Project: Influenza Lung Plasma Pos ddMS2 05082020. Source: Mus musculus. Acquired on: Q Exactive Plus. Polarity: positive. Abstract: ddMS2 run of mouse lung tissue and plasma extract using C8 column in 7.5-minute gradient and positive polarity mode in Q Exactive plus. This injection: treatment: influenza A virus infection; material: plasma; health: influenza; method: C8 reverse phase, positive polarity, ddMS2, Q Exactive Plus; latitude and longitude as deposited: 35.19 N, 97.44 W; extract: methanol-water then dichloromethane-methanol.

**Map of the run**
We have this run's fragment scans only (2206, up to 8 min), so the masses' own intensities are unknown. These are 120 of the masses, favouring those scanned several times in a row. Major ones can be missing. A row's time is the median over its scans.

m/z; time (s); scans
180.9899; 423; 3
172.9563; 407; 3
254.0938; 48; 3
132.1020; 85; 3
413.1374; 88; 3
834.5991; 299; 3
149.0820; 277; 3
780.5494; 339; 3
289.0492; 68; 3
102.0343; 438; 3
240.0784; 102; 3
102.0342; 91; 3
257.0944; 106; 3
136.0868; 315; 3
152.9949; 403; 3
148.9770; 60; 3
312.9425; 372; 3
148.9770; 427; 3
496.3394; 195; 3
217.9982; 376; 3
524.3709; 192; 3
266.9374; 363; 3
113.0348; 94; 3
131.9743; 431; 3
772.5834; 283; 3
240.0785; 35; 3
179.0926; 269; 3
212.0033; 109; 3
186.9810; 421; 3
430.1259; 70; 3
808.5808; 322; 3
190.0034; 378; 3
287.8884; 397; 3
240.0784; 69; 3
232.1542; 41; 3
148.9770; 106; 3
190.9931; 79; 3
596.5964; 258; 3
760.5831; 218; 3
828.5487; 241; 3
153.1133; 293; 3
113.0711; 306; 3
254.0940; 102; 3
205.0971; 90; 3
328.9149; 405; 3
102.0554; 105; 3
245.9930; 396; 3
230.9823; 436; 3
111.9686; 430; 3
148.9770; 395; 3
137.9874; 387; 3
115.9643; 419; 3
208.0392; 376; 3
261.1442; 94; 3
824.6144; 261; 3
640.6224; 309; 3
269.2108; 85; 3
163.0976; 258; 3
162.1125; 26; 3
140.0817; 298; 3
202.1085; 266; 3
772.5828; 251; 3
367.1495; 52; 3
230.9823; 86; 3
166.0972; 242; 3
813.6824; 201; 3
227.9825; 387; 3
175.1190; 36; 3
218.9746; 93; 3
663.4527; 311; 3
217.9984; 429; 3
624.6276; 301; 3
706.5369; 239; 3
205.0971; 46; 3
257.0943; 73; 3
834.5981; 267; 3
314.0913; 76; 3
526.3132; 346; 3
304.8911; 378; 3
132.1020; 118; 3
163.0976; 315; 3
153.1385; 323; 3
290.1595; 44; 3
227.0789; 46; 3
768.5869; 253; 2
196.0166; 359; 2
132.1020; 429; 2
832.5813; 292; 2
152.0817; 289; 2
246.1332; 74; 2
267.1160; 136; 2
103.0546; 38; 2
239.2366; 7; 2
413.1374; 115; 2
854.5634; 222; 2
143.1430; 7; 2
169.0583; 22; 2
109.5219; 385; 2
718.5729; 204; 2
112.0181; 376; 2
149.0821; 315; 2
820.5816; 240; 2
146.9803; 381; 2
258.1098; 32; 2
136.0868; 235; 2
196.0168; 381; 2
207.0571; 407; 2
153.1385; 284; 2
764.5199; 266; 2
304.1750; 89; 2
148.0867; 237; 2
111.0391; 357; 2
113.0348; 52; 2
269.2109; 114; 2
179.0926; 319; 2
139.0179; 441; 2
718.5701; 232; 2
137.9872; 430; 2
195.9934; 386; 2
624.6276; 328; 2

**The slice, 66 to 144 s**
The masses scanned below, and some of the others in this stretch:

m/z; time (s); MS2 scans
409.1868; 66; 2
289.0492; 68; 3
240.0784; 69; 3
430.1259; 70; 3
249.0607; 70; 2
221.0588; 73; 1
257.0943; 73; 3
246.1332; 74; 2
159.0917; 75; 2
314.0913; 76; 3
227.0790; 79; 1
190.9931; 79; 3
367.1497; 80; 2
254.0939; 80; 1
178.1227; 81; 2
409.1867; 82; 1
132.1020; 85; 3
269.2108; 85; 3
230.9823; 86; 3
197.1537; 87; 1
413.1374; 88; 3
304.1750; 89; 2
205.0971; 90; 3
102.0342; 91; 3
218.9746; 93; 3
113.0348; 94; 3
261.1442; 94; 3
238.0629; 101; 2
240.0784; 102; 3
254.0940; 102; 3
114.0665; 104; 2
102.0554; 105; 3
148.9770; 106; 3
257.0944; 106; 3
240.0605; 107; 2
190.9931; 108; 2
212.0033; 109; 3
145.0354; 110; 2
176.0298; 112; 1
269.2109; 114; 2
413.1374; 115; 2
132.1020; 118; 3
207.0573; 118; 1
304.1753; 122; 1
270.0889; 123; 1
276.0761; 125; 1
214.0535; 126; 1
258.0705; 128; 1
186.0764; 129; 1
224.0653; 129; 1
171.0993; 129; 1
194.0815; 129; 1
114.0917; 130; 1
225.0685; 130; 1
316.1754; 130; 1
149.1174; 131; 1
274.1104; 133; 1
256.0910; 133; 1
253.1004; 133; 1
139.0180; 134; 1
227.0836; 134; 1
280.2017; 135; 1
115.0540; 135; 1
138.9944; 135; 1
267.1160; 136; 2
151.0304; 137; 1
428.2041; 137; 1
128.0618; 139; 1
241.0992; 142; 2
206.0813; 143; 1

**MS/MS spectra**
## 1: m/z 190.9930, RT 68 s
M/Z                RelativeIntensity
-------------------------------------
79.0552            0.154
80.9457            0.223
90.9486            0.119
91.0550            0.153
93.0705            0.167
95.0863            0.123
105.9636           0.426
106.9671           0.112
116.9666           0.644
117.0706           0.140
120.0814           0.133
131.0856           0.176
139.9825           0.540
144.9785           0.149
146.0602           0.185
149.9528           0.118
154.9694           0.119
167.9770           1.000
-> Reads as inorganic or metal-containing ion. Confidence 0.80.

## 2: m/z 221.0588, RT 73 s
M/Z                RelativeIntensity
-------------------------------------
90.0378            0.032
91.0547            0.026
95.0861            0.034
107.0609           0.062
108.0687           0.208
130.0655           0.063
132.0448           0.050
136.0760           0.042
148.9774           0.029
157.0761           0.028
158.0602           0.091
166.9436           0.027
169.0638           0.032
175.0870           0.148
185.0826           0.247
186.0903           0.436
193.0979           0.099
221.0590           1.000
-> Ion formula probably C10H10ClN4+. Confidence 0.69.
Assigned peaks: 221.0590 = precursor; 186.0903 = C10H10N4+•; 185.0826 = C10H9N4+ (HCl lost); 158.0602 = C8H6N4+•; 157.0761 = C10H9N2+ (HClN2 lost); 130.0655 = C9H8N+ (CH2ClN3 lost); 108.0687 = C6H8N2+•; 107.0609 = C6H7N2+; 91.0547 = C7H7+

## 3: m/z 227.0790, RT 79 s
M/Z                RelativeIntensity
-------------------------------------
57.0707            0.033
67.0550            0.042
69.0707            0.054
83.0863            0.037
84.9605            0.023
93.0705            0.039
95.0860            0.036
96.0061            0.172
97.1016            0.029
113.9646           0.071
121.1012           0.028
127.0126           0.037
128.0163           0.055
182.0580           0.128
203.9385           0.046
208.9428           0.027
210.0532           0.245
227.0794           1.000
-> [M+Na]+ of C11H12N2O2, probably Tryptophan, NC(Cc1c[nH]c2ccccc12)C(=O)O. Confidence 0.76.
Assigned peaks: 227.0794 = precursor; 210.0532 = C11H9NNaO2+ (NH3 lost); 182.0580 = C10H9NNaO+ (CH3NO lost); 96.0061 = C2H3NNaO2+; 95.0860 = C7H11+; 93.0705 = C7H9+; 69.0707 = C5H9+; 67.0550 = C5H7+; 57.0707 = C4H9+
Possible structures for C11H12N2O2 [M+Na]+ (probability): Tryptophan, NC(Cc1c[nH]c2ccccc12)C(=O)O 0.76; other 0.24

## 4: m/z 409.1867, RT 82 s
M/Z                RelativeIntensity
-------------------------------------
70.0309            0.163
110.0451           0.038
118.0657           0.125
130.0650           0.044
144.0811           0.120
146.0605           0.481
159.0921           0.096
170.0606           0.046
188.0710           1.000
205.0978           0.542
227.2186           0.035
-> Appears at about the same time as scan 3, and the two masses fit one molecule, C11H12N2O2, as [M+Na]+ there and [2M+H]+ here. The ion is then C22H25N4O4+.
Assigned peaks: 205.0978 = C11H13N2O2+; 188.0710 = C11H10NO2+; 170.0606 = C11H8NO+; 159.0921 = C10H11N2+; 146.0605 = C9H8NO+; 144.0811 = C10H10N+; 130.0650 = C9H8N+; 118.0657 = C8H8N+

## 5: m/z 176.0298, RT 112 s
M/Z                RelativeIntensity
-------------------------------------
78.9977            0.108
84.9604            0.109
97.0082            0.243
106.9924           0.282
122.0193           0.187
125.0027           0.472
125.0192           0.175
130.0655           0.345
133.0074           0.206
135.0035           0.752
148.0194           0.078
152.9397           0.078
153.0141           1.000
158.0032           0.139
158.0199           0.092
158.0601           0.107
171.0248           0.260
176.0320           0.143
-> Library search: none. Formula: undetermined.

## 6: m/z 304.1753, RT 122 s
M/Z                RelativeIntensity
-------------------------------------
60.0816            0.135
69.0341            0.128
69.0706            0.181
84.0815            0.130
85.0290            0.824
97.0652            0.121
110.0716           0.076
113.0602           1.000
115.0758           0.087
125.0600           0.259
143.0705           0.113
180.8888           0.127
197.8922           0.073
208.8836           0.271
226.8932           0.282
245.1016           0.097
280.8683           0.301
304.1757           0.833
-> Fragments are those of a acylcarnitine. Mass fits CAR 7:1;O2, C14H25NO6, as [M+H]+. Only the carbons, unsaturation and extra oxygens of the chain are known.
Assigned peaks: 304.1757 = precursor; 143.0705 = C7H11O3+; 125.0600 = C7H9O2+; 115.0758 = C6H11O2+; 113.0602 = C6H9O2+; 97.0652 = C6H9O+; 85.0290 = C4H5O2+; 84.0815 = C5H10N+; 69.0706 = C5H9+; 69.0341 = C4H5O+; 60.0816 = C3H10N+

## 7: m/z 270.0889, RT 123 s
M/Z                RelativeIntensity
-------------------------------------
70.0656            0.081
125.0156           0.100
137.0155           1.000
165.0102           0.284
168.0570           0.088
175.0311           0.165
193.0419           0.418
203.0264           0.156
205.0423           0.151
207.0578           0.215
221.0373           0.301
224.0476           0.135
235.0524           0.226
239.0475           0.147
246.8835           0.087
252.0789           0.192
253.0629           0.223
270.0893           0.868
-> The ion is C13H17ClNO3+. Confidence 0.92.
Assigned peaks: 270.0893 = precursor; 253.0629 = C13H14ClO3+ (NH3 lost); 252.0789 = C13H15ClNO2+ (H2O lost); 239.0475 = C12H12ClO3+ (CH5N lost); 235.0524 = C13H12ClO2+ (H2O + NH3 lost); 224.0476 = C11H11ClNO2+ (C2H6O lost); 221.0373 = C12H10ClO2+; 207.0578 = C12H12ClO+ (CH5NO2 lost); 205.0423 = C12H10ClO+; 203.0264 = C12H8ClO+; 193.0419 = C11H10ClO+ (C2H7NO2 lost); 175.0311 = C11H8Cl+; 165.0102 = C9H6ClO+; 137.0155 = C8H6Cl+; 125.0156 = C7H6Cl+

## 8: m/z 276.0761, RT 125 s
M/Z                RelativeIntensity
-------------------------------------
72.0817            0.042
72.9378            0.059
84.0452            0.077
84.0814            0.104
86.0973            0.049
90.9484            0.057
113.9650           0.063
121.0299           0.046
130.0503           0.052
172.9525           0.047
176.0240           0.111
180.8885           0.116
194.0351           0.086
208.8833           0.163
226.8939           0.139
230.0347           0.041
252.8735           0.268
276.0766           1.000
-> The ion is C13H16ClNNaO2+. This ion alone may not settle the call.

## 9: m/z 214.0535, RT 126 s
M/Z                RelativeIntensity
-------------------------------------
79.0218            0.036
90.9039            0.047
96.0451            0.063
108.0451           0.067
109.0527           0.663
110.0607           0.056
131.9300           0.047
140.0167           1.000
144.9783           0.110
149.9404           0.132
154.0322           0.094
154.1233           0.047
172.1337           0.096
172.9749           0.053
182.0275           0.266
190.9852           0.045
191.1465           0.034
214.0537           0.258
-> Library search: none. Tentative formulas, best first: C9H12NO3S+ 0.59. If right, neutral C9H11NO3S, [M+H]+. Under C9H12NO3S+: assigned ions: 182.0275 C8H8NO2S+, 154.0322 C7H8NOS+, 140.0167 C6H6NOS+, 110.0607 C6H8NO+, 108.0451 C6H6NO+, 96.0451 C5H6NO+. Neutral losses: CH4O to 182.0275.

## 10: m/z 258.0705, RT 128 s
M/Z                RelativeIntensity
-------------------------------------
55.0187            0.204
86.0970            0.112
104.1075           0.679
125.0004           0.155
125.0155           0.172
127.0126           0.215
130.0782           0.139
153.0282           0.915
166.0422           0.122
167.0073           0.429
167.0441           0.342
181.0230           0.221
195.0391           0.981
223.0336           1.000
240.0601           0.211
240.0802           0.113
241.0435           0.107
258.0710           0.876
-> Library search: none. Formula: undetermined. Neutral losses: H2O + NH3 to 223.0336, C3H9NO2 to 167.0073. Low-mass fragments fit 55.0187 C3H3O+.

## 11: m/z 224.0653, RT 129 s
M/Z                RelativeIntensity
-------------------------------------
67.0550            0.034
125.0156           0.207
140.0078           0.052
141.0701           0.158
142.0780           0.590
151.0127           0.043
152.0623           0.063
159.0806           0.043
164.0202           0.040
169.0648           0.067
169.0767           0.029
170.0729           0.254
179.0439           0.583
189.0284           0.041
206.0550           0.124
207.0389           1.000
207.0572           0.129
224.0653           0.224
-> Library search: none. Formula: undetermined. Neutral losses: NH3 to 207.0389, H2O to 206.0550, CH3NO to 179.0439.

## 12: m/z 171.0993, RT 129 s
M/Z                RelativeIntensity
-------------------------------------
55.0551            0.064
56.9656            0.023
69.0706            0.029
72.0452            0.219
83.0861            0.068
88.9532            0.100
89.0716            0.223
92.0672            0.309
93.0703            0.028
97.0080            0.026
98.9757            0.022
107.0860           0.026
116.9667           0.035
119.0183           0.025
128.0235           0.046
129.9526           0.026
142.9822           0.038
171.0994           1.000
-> Ion formula probably C7H16NaO3+. This ion alone may not settle the call.

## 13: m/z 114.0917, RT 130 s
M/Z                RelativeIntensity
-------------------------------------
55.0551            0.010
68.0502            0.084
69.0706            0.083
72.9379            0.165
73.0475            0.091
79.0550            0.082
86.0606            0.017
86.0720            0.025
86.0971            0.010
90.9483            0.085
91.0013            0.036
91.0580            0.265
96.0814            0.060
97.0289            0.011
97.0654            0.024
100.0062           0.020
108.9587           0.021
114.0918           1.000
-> The ion is C6H12NO+. This scan alone may not settle the call.

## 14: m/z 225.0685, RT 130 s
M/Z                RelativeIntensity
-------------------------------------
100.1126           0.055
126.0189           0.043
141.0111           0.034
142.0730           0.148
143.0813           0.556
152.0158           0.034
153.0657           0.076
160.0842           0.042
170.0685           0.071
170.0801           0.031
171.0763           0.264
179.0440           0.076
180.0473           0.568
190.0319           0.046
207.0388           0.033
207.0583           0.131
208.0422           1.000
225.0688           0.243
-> Reads as iron adduct ion (FeC9H17N2O+). Confidence 0.80.

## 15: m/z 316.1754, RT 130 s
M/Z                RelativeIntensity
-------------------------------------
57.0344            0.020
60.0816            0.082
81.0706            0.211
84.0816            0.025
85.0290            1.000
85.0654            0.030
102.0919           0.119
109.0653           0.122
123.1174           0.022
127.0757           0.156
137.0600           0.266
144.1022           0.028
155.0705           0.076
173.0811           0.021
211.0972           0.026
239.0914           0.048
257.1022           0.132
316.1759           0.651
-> Lipid: CAR 8:2;O2 (C15H25NO6, [M+H]+).
Assigned peaks: 316.1759 = precursor; 257.1022 = C12H17O6+ (C3H9N lost); 155.0705 = C8H11O3+; 137.0600 = C8H9O2+; 127.0757 = C7H11O2+; 109.0653 = C7H9O+; 102.0919 = C5H12NO+; 85.0290 = C4H5O2+; 81.0706 = C6H9+; 60.0816 = C3H10N+

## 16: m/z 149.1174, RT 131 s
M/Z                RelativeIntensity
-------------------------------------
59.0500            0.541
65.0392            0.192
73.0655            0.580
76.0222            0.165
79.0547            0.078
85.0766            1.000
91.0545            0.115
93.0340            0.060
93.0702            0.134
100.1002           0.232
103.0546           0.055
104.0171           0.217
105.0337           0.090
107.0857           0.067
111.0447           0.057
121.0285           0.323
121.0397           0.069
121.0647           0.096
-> The ion is C7H17O3+. This scan alone may not settle the call.

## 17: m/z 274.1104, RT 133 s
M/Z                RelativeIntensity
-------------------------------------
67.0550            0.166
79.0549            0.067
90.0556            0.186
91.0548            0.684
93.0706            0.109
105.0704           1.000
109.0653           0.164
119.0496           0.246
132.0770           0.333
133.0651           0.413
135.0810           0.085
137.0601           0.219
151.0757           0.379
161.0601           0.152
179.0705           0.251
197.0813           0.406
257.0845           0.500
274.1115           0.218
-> Ion formula probably C12H20NO4S+. Confidence 0.80.
Assigned peaks: 274.1115 = precursor; 257.0845 = C12H17O4S+ (NH3 lost); 197.0813 = C10H13O4+ (C2H7NS lost); 179.0705 = C10H11O3+; 161.0601 = C10H9O2+; 151.0757 = C9H11O2+; 137.0601 = C8H9O2+; 135.0810 = C9H11O+; 133.0651 = C9H9O+; 119.0496 = C8H7O+; 109.0653 = C7H9O+; 105.0704 = C8H9+; 93.0706 = C7H9+; 91.0548 = C7H7+; 79.0549 = C6H7+; 67.0550 = C5H7+

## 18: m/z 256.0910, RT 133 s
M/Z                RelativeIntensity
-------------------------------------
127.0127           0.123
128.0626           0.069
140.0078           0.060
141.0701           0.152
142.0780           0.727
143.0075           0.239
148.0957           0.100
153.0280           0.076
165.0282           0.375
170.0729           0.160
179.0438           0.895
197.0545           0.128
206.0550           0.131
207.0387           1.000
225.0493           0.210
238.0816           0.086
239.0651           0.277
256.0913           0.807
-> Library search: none. Formula: undetermined. Neutral losses: NH3 to 239.0651, CH5N to 225.0493, C3H9NO2 to 165.0282. Low-mass fragments fit 141.0701 C11H9+.

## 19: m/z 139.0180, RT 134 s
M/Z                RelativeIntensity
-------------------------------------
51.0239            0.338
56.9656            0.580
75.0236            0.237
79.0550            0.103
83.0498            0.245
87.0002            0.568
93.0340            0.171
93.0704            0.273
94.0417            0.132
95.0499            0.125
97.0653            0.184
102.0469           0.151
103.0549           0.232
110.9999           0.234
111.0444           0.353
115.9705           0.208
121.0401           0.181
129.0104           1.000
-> Reads as calcium adduct ion (CaC4H7N2O+). This scan alone may not settle the call. Confidence 0.77.

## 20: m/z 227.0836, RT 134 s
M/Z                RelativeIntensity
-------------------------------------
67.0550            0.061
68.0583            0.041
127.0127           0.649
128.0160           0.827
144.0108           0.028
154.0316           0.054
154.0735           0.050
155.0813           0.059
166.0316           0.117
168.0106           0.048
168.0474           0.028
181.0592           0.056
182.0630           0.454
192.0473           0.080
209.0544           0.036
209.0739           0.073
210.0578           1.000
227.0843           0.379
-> Reads as iron adduct ion (FeC9H19N2O+). Confidence 0.84.

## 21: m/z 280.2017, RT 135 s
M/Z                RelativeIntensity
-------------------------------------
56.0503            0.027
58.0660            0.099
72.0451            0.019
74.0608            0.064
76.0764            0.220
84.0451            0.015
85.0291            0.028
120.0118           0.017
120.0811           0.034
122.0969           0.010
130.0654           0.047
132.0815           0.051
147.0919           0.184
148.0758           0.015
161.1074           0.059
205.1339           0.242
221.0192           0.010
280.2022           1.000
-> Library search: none. Tentative formulas, best first: C15H26N3O2+ 0.61. Under C15H26N3O2+: peaks explained: 205.1339 C12H17N2O+, 161.1074 C10H13N2+, 148.0758 C9H10NO+, 147.0919 C9H11N2+, 132.0815 C9H10N+, 130.0654 C9H8N+, 122.0969 C8H12N+, 120.0811 C8H10N+, 85.0291 C4H5O2+, 84.0451 C4H6NO+, 76.0764 C3H10NO+, 74.0608 C3H8NO+, 72.0451 C3H6NO+, 58.0660 C3H8N+, 56.0503 C3H6N+.

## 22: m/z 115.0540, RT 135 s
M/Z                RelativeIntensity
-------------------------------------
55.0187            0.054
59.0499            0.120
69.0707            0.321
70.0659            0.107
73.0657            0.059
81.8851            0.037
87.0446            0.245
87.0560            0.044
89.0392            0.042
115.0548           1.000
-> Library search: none. Formula: undetermined. Low-mass fragments fit 89.0392 C7H5+.

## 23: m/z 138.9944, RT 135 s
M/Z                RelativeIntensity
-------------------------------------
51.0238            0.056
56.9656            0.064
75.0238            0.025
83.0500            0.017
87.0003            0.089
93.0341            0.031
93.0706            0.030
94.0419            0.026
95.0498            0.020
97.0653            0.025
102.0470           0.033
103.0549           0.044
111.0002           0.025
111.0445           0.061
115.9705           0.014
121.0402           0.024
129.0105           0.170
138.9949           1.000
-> Ion formula probably C7H4ClO+. The call may need more than this one scan.

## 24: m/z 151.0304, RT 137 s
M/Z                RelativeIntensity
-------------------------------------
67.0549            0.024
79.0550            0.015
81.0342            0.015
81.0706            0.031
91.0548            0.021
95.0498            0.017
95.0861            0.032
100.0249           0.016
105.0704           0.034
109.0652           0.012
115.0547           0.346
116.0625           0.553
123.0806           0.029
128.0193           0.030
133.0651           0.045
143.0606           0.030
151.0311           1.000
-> The ion is C9H8Cl+. This scan alone may not settle the call. Confidence 0.97.
Assigned peaks: 151.0311 = precursor; 116.0625 = C9H8+•; 115.0547 = C9H7+ (HCl lost); 67.0549 = C5H7+ (C4HCl lost)

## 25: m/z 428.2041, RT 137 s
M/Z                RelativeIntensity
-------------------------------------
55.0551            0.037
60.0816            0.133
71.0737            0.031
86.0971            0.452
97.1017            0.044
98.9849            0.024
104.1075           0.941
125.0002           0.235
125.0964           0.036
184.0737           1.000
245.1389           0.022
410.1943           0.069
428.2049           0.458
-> Likely the lipid LPC 9:1;O2 (C17H34NO9P, [M+H]+). Confidence 0.78.
Assigned peaks: 428.2049 = precursor; 410.1943 = C17H33NO8P+ (H2O lost); 184.0737 = C5H15NO4P+; 125.0002 = C2H6O4P+; 104.1075 = C5H14NO+; 97.1017 = C7H13+; 86.0971 = C5H12N+; 60.0816 = C3H10N+

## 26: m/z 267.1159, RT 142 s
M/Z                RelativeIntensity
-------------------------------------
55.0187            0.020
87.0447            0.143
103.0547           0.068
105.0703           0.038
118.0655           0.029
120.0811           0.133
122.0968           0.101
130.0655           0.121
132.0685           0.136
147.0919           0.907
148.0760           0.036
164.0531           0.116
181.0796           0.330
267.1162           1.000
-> Likely formula C13H18N2O2S ([M+H]+, ion C13H19N2O2S+). Confidence 0.80. Likely class: Benzene and substituted derivatives.
Assigned peaks: 267.1162 = precursor; 181.0796 = C9H13N2S+ (C4H6O2 lost); 164.0531 = C9H10NS+; 147.0919 = C9H11N2+; 132.0685 = C8H8N2+•; 130.0655 = C9H8N+; 122.0968 = C8H12N+; 120.0811 = C8H10N+; 105.0703 = C8H9+; 103.0547 = C8H7+; 87.0447 = C4H7O2+
Possible structures for C13H18N2O2S [M+H]+ (probability): COCCC(=O)SC(N)=Nc1c(C)cccc1C 0.08; COC(=O)CCSC(N)=Nc1c(C)cccc1C (in silico) 0.04; other 0.88

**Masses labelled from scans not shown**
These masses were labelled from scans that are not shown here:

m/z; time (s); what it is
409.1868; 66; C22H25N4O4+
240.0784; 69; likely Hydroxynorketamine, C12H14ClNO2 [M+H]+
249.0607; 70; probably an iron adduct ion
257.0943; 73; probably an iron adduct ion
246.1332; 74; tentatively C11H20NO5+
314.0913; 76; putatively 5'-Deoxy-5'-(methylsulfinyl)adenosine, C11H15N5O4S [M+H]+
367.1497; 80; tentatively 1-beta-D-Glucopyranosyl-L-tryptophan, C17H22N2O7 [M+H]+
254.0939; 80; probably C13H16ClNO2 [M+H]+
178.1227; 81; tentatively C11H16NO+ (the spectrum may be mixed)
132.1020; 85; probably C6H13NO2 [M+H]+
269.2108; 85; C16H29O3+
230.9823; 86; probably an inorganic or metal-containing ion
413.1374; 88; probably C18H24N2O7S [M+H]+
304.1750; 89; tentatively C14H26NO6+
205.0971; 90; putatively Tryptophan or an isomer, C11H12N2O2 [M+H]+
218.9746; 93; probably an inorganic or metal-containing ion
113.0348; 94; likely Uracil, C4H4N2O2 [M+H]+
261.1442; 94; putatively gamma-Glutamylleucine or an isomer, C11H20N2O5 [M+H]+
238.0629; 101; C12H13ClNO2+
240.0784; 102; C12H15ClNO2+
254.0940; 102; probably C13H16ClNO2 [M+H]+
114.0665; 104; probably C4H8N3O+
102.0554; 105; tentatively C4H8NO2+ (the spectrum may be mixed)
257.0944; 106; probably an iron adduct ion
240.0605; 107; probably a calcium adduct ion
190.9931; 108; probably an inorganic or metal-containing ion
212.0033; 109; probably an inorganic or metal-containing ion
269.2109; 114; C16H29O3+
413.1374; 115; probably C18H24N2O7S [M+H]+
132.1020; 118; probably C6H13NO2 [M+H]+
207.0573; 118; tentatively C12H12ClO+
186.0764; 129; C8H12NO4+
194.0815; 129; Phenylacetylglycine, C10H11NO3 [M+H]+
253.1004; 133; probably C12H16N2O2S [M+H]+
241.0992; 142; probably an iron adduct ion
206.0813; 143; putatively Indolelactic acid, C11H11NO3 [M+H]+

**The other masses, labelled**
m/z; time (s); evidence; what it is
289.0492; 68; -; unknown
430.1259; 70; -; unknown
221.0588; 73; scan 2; tentatively C10H10ClN4+
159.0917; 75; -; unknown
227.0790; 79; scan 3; likely Tryptophan, C11H12N2O2 [M+Na]+
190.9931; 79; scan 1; probably an inorganic or metal-containing ion
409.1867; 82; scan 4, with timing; probably [2M+H]+ of the molecule that gives 227.0790 (likely Tryptophan)
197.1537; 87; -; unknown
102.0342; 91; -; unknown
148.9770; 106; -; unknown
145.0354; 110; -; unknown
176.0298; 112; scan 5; unknown
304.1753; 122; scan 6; CAR 7:1;O2, C14H25NO6 [M+H]+
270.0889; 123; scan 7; C13H17ClNO3+
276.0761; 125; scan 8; probably C13H16ClNNaO2+
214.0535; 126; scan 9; unknown
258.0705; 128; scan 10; unknown
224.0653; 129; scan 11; unknown
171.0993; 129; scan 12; tentatively C7H16NaO3+
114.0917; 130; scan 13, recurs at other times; probably C6H12NO+ (perhaps background, or a peak's tail)
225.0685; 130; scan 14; probably an iron adduct ion
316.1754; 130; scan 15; CAR 8:2;O2, C15H25NO6 [M+H]+
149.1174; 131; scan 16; probably C7H17O3+
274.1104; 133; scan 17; tentatively C12H20NO4S+
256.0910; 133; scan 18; unknown
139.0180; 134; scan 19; probably a calcium adduct ion
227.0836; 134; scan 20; probably an iron adduct ion
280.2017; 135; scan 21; unknown
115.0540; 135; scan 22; unknown
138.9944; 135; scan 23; tentatively C7H4ClO+
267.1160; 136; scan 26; probably C13H18N2O2S [M+H]+
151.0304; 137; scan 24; probably C9H8Cl+
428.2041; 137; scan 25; likely LPC 9:1;O2, C17H34NO9P [M+H]+
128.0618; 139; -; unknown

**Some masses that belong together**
- At 79 s, 2 masses probably come from one molecule, likely Tryptophan (C11H12N2O2): 227.0790 [M+Na]+ and 409.1867 [2M+H]+.